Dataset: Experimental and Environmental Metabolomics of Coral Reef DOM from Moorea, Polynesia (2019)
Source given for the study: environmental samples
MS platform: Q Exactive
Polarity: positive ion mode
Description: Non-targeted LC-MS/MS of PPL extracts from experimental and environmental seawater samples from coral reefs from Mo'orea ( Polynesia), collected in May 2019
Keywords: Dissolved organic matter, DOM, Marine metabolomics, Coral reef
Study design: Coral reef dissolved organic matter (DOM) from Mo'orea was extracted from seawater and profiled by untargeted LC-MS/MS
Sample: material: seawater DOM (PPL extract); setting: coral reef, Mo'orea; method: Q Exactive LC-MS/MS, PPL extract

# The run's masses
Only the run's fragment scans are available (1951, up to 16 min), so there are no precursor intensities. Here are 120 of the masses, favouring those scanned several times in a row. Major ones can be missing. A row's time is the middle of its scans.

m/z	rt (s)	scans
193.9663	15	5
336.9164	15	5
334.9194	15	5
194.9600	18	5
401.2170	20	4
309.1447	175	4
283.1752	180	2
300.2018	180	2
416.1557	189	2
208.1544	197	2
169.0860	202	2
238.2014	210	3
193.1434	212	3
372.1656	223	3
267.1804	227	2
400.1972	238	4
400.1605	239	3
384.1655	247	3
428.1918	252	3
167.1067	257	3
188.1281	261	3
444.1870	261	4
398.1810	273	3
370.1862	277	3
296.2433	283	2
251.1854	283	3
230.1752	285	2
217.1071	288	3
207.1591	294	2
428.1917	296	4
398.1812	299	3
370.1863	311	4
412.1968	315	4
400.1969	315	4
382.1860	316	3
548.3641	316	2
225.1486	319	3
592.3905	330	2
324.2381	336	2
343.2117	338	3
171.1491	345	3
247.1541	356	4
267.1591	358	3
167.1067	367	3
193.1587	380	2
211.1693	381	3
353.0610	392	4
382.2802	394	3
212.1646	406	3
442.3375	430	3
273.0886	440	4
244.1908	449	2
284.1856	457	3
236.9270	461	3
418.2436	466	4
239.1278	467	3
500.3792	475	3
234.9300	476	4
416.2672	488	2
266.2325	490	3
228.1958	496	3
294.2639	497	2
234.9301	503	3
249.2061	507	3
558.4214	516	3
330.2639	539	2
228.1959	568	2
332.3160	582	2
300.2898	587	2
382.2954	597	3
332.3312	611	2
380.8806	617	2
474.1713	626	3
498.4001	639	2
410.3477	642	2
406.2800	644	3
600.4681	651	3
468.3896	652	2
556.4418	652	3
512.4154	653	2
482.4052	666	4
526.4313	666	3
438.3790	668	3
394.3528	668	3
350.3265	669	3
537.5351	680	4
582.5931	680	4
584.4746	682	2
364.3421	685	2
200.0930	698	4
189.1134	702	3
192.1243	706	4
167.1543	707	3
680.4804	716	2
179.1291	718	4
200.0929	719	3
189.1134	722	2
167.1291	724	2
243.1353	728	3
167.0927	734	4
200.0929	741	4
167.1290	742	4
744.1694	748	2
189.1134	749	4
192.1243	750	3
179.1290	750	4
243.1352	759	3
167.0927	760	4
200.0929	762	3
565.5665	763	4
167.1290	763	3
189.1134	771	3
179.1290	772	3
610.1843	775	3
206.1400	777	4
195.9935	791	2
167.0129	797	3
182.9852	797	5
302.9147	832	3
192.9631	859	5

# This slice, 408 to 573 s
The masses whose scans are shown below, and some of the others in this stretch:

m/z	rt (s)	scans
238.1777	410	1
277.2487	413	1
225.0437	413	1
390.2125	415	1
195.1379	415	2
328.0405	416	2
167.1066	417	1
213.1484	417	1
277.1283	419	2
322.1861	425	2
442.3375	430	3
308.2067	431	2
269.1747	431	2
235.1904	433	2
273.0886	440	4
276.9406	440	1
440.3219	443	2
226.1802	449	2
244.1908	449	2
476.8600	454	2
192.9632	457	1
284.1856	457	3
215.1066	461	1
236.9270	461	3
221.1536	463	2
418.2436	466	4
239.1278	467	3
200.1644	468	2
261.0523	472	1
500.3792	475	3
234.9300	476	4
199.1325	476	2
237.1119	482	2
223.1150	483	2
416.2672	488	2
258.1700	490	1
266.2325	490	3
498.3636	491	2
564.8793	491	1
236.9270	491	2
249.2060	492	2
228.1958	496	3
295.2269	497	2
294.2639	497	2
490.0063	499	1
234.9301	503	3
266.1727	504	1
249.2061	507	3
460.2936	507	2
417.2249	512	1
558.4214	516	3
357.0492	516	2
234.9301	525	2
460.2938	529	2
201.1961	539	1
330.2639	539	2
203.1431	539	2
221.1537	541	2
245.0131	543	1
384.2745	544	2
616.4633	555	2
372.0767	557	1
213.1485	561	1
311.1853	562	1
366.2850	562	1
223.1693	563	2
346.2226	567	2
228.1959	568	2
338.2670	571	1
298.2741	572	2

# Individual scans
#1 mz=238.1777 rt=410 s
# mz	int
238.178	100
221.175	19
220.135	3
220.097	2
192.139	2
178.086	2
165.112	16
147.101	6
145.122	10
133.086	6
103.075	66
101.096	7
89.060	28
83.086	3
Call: Likely formula C12H25NO2 ([M+Na]+, ion C12H25NNaO2+). Another ion of the same compound would help confirm this.
Peak assignments: m/z 238.178 precursor; m/z 145.122 C8H17O2+; m/z 103.075 C5H11O2+; m/z 101.096 C6H13O+; m/z 83.086 C6H11+

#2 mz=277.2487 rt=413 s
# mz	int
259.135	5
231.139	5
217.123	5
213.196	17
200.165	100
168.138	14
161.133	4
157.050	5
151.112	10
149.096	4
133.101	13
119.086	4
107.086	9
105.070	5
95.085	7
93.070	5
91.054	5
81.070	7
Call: Ranked ion formulas (unconfirmed): C14H33N2O3+, score 0.40. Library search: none.

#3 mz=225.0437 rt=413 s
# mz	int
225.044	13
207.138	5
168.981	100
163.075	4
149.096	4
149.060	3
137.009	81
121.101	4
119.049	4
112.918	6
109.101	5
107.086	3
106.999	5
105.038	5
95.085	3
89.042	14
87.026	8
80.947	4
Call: Precursor loses C4H8 to 168.981. Ranked ion formulas (unconfirmed): C8H9N4O2S+, score 0.10. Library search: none.

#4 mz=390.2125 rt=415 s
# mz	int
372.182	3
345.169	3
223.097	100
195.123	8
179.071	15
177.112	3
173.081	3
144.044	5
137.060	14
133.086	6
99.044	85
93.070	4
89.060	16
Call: Likely formula C18H28O8 ([M+NH4]+, ion C18H32NO8+). A better scan would help confirm this.
Peak assignments: m/z 195.123 C8H19O5+; m/z 179.071 C10H11O3+; m/z 137.060 C8H9O2+; m/z 133.086 C6H13O3+; m/z 99.044 C5H7O2+; m/z 89.060 C4H9O2+

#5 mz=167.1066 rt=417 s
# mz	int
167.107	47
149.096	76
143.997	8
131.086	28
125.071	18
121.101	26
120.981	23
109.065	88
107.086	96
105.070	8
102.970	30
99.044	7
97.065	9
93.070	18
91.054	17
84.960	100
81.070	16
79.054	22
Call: Composition C10H15O2+; not identified further.
Peak assignments: m/z 167.107 precursor; m/z 149.096 C10H13O+; m/z 131.086 C10H11+; m/z 121.101 C9H13+; m/z 109.065 C7H9O+; m/z 107.086 C8H11+; m/z 105.070 C8H9+; m/z 99.044 C5H7O2+; m/z 97.065 C6H9O+; m/z 93.070 C7H9+; m/z 91.054 C7H7+; m/z 81.070 C6H9+; m/z 79.054 C6H7+

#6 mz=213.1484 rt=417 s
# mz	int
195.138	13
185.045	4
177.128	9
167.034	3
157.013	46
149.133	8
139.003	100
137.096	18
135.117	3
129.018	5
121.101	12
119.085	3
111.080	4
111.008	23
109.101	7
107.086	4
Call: Likely formula C12H20O3 ([M+H]+, ion C12H21O3+). Some main peaks are unassigned, so the spectrum may be mixed.

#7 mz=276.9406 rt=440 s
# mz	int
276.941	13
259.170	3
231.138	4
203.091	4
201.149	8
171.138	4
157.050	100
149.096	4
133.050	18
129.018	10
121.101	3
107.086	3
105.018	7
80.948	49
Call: No confident formula. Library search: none.

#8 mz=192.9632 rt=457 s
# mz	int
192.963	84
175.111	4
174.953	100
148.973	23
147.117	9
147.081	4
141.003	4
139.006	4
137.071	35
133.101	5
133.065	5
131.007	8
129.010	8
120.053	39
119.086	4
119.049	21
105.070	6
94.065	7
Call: Precursor loses H2O to 174.953, CO2 to 148.973. No confident formula. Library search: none.

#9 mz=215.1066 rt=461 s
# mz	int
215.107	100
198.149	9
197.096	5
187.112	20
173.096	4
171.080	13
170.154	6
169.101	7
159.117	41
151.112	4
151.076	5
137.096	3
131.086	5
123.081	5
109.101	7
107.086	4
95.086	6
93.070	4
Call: Composition C14H15O2+; not identified further.
Peak assignments: m/z 215.107 precursor; m/z 197.096 C14H13O+; m/z 187.112 C13H15O+; m/z 173.096 C12H13O+; m/z 171.080 C12H11O+; m/z 169.101 C13H13+; m/z 159.117 C12H15+; m/z 151.076 C9H11O2+; m/z 131.086 C10H11+; m/z 123.081 C8H11O+; m/z 107.086 C8H11+; m/z 95.086 C7H11+; m/z 93.070 C7H9+

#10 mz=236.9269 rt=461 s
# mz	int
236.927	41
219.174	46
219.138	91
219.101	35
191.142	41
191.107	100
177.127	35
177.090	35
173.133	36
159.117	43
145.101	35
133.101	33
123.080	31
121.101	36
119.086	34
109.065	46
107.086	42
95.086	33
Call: No confident formula. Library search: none.

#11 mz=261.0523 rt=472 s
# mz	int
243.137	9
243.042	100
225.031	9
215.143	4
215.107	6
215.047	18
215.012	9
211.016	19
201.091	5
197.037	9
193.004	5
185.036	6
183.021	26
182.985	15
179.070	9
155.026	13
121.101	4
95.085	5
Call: Likely formula C11H13ClO5 ([M+H]+, ion C11H14ClO5+).
Peak assignments: m/z 243.042 C11H12ClO4+; m/z 225.031 C11H10ClO3+; m/z 215.047 C10H12ClO3+; m/z 211.016 C10H8ClO3+; m/z 197.037 C10H10ClO2+; m/z 185.036 C9H10ClO2+; m/z 183.021 C9H8ClO2+; m/z 182.985 C8H4ClO3+; m/z 179.070 C10H11O3+; m/z 155.026 C8H8ClO+; m/z 121.101 C9H13+; m/z 95.085 C7H11+

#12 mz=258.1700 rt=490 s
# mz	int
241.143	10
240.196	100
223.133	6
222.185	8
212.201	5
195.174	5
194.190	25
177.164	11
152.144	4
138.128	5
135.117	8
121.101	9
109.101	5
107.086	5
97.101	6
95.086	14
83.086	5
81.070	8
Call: Best ion formula, uncertain: C13H24NO4+. Some main peaks are unassigned, so the spectrum may be mixed.

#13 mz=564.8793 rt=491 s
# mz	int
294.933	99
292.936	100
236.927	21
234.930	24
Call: Reads as inorganic or metal-containing ion.

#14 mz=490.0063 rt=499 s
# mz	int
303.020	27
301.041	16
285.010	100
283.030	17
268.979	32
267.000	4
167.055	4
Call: Reads as siloxane background ion.

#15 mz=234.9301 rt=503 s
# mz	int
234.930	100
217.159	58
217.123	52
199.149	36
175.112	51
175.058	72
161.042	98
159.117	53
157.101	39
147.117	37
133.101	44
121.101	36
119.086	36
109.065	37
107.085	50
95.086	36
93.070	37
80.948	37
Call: No confident formula. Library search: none.

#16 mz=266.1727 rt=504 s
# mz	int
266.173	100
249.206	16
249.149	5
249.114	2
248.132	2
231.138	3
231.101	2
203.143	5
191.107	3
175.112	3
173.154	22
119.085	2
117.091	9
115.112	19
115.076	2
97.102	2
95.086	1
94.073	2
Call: Likely formula C13H25NO3 ([M+Na]+, ion C13H25NNaO3+). Class: Fatty Acyls. Another ion of the same compound would help confirm this.
Peak assignments: m/z 266.173 precursor; m/z 175.112 C12H15O+; m/z 173.154 C10H21O2+; m/z 119.085 C9H11+; m/z 117.091 C6H13O2+; m/z 115.112 C7H15O+; m/z 115.076 C6H11O2+; m/z 97.102 C7H13+; m/z 95.086 C7H11+

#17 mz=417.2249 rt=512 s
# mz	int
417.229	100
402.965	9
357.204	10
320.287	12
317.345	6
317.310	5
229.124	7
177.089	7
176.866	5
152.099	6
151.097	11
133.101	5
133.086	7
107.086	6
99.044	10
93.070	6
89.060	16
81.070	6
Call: Precursor loses C2H4O2 to 357.204. By mass alone: 151.097 C6H15O4+, 133.101 C10H13+, 133.086 C6H13O3+, 107.086 C8H11+, 99.044 C5H7O2+, 93.070 C7H9+, 89.060 C4H9O2+, 81.070 C6H9+. Commonly read as 133.086 (polyethylene glycol unit), 89.060 (polyethylene glycol unit), though other structures fit. No confident formula. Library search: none.

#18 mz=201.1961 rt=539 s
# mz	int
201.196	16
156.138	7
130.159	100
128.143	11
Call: Likely formula C11H24N2O ([M+H]+, ion C11H25N2O+).
Peak assignments: m/z 201.196 precursor; m/z 156.138 C9H18NO+; m/z 130.159 C8H20N+; m/z 128.143 C8H18N+

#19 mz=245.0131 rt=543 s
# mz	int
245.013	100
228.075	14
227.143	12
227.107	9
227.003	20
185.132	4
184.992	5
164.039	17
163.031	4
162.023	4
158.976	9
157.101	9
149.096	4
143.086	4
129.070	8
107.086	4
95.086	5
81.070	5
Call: Likely formula C11H10Cl2O2 ([M+H]+, ion C11H11Cl2O2+).
Peak assignments: m/z 245.013 precursor; m/z 227.003 C11H9Cl2O+; m/z 184.992 C9H7Cl2+; m/z 164.039 C10H9Cl+•; m/z 163.031 C10H8Cl+; m/z 162.023 C10H7Cl+•; m/z 158.976 C7H5Cl2+; m/z 143.086 C11H11+; m/z 129.070 C10H9+; m/z 107.086 C8H11+; m/z 95.086 C7H11+; m/z 81.070 C6H9+

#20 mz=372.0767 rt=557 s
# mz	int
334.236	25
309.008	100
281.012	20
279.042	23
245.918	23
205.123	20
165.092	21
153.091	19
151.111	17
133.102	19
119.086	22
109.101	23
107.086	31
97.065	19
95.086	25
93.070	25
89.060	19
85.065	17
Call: Best ion formula, uncertain: C17H20Cl2NO4+.
Peak assignments: m/z 309.008 C15H11Cl2O3+; m/z 279.042 C14H12ClO4+; m/z 205.123 C13H17O2+; m/z 165.092 C10H13O2+; m/z 153.091 C9H13O2+; m/z 151.111 C10H15O+; m/z 133.102 C10H13+; m/z 119.086 C9H11+; m/z 109.101 C8H13+; m/z 107.086 C8H11+; m/z 97.065 C6H9O+; m/z 95.086 C7H11+; m/z 93.070 C7H9+; m/z 85.065 C5H9O+
Possible structures for C17H19Cl2NO4 [M+H]+ (probability): CC1(C)CC2(CCO1)OC(=O)CC2C(=O)Nc1ccc(Cl)c(Cl)c1 0.18; CC1(C)CC2(CCO1)OC(=O)CC2C(=O)Nc1c(Cl)cccc1Cl 0.07; something else 0.75

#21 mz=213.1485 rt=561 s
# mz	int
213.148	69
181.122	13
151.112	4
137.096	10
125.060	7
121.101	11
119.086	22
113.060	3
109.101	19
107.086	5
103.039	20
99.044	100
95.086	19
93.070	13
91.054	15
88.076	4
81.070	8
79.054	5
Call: Composition C12H21O3+; not identified further.
Peak assignments: m/z 213.148 precursor; m/z 181.122 C11H17O2+; m/z 151.112 C10H15O+; m/z 137.096 C9H13O+; m/z 125.060 C7H9O2+; m/z 121.101 C9H13+; m/z 119.086 C9H11+; m/z 109.101 C8H13+; m/z 107.086 C8H11+; m/z 103.039 C4H7O3+; m/z 99.044 C5H7O2+; m/z 95.086 C7H11+; m/z 93.070 C7H9+; m/z 91.054 C7H7+; m/z 81.070 C6H9+; m/z 79.054 C6H7+

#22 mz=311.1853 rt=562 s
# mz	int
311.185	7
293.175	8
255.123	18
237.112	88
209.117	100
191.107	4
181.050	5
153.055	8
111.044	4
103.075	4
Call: Composition C17H27O5+; not identified further.
Peak assignments: m/z 311.185 precursor; m/z 293.175 C17H25O4+; m/z 255.123 C13H19O5+; m/z 237.112 C13H17O4+; m/z 209.117 C12H17O3+; m/z 191.107 C12H15O2+; m/z 181.050 C9H9O4+; m/z 153.055 C8H9O3+; m/z 103.075 C5H11O2+

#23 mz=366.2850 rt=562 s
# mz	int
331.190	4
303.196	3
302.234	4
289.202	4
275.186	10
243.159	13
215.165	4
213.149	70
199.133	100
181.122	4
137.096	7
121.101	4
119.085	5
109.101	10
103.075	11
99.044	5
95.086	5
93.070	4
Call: Composition C18H40NO6+; not identified further. Another ion of the same compound would help confirm this.
Peak assignments: m/z 302.234 C16H32NO4+; m/z 199.133 C11H19O3+; m/z 181.122 C11H17O2+; m/z 137.096 C9H13O+; m/z 121.101 C9H13+; m/z 119.085 C9H11+; m/z 109.101 C8H13+; m/z 103.075 C5H11O2+; m/z 99.044 C5H7O2+; m/z 95.086 C7H11+; m/z 93.070 C7H9+

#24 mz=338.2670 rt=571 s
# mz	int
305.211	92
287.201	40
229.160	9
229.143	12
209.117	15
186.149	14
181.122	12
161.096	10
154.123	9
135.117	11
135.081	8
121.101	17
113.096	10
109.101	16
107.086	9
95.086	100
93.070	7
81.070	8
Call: Composition C18H37NNaO3+; not identified further. Another ion of the same compound would help confirm this.
Peak assignments: m/z 186.149 C10H20NO2+; m/z 181.122 C11H17O2+; m/z 154.123 C9H16NO+; m/z 135.117 C10H15+; m/z 135.081 C9H11O+; m/z 121.101 C9H13+; m/z 113.096 C7H13O+; m/z 109.101 C8H13+; m/z 107.086 C8H11+; m/z 95.086 C7H11+; m/z 93.070 C7H9+; m/z 81.070 C6H9+

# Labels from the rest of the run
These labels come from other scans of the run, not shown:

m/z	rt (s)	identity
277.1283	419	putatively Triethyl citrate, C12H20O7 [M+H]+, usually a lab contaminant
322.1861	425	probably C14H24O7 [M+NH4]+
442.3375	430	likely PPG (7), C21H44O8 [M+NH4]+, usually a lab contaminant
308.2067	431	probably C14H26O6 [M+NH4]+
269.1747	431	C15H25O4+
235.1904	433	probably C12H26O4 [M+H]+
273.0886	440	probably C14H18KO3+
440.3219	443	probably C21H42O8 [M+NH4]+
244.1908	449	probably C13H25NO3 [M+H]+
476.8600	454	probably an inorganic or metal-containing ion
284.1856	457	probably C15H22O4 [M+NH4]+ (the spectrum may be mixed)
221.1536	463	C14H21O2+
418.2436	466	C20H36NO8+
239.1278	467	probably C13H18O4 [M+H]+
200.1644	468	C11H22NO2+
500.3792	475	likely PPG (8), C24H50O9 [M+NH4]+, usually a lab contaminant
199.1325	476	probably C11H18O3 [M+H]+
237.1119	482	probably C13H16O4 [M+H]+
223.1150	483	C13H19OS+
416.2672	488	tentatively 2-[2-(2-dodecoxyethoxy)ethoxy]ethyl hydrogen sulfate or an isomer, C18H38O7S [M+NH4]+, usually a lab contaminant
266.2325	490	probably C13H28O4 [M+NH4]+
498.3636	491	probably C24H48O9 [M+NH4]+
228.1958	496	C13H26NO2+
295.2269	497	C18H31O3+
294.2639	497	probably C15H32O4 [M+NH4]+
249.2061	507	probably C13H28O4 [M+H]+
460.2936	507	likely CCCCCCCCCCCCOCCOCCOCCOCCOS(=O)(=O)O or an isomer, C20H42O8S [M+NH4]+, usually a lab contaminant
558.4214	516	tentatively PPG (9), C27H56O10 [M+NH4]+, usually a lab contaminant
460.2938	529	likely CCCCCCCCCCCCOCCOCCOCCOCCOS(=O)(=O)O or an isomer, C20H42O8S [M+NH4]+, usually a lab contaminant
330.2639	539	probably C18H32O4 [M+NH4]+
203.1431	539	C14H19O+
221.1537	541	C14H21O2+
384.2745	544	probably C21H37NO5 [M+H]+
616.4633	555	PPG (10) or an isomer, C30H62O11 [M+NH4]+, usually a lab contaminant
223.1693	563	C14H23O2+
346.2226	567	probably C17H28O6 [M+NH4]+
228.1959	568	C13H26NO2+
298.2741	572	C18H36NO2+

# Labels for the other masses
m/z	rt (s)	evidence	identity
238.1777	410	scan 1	probably C12H25NO2 [M+Na]+
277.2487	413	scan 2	unknown
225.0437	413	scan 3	unknown
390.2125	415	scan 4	probably C18H28O8 [M+NH4]+
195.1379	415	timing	probably [M+H-H2O]+ of the molecule that gives 213.1484 (C12H20O3)
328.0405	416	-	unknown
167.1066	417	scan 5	C10H15O2+
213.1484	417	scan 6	probably C12H20O3 [M+H]+ (the spectrum may be mixed)
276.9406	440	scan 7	unknown
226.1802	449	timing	probably [M+H-H2O]+ of the molecule that gives 244.1908 (C13H25NO3)
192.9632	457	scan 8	unknown
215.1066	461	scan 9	C14H15O2+
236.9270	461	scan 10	unknown
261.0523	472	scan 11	probably C11H13ClO5 [M+H]+
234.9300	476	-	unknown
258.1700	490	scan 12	tentatively C13H24NO4+ (the spectrum may be mixed)
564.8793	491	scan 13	probably an inorganic or metal-containing ion
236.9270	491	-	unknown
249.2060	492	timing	probably [M+H]+ of the molecule that gives 266.2325 (C13H28O4)
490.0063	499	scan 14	probably a siloxane background ion
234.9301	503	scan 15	unknown
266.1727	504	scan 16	probably C13H25NO3 [M+Na]+
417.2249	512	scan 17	unknown
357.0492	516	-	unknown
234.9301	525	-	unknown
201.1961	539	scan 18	probably C11H24N2O [M+H]+
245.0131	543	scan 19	probably C11H10Cl2O2 [M+H]+
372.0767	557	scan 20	tentatively C17H20Cl2NO4+
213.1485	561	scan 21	C12H21O3+
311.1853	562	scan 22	C17H27O5+
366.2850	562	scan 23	probably C18H40NO6+
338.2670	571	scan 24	probably C18H37NNaO3+

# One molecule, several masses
- At 417 s, 2 masses probably come from one molecule, C12H20O3: 213.1484 [M+H]+ and 195.1379 [M+H-H2O]+.
- At 449 s, 2 masses probably come from one molecule, C13H25NO3: 244.1908 [M+H]+ and 226.1802 [M+H-H2O]+.
- At 490 s, 2 masses probably come from one molecule, C13H28O4: 266.2325 [M+NH4]+ and 249.2060 [M+H]+.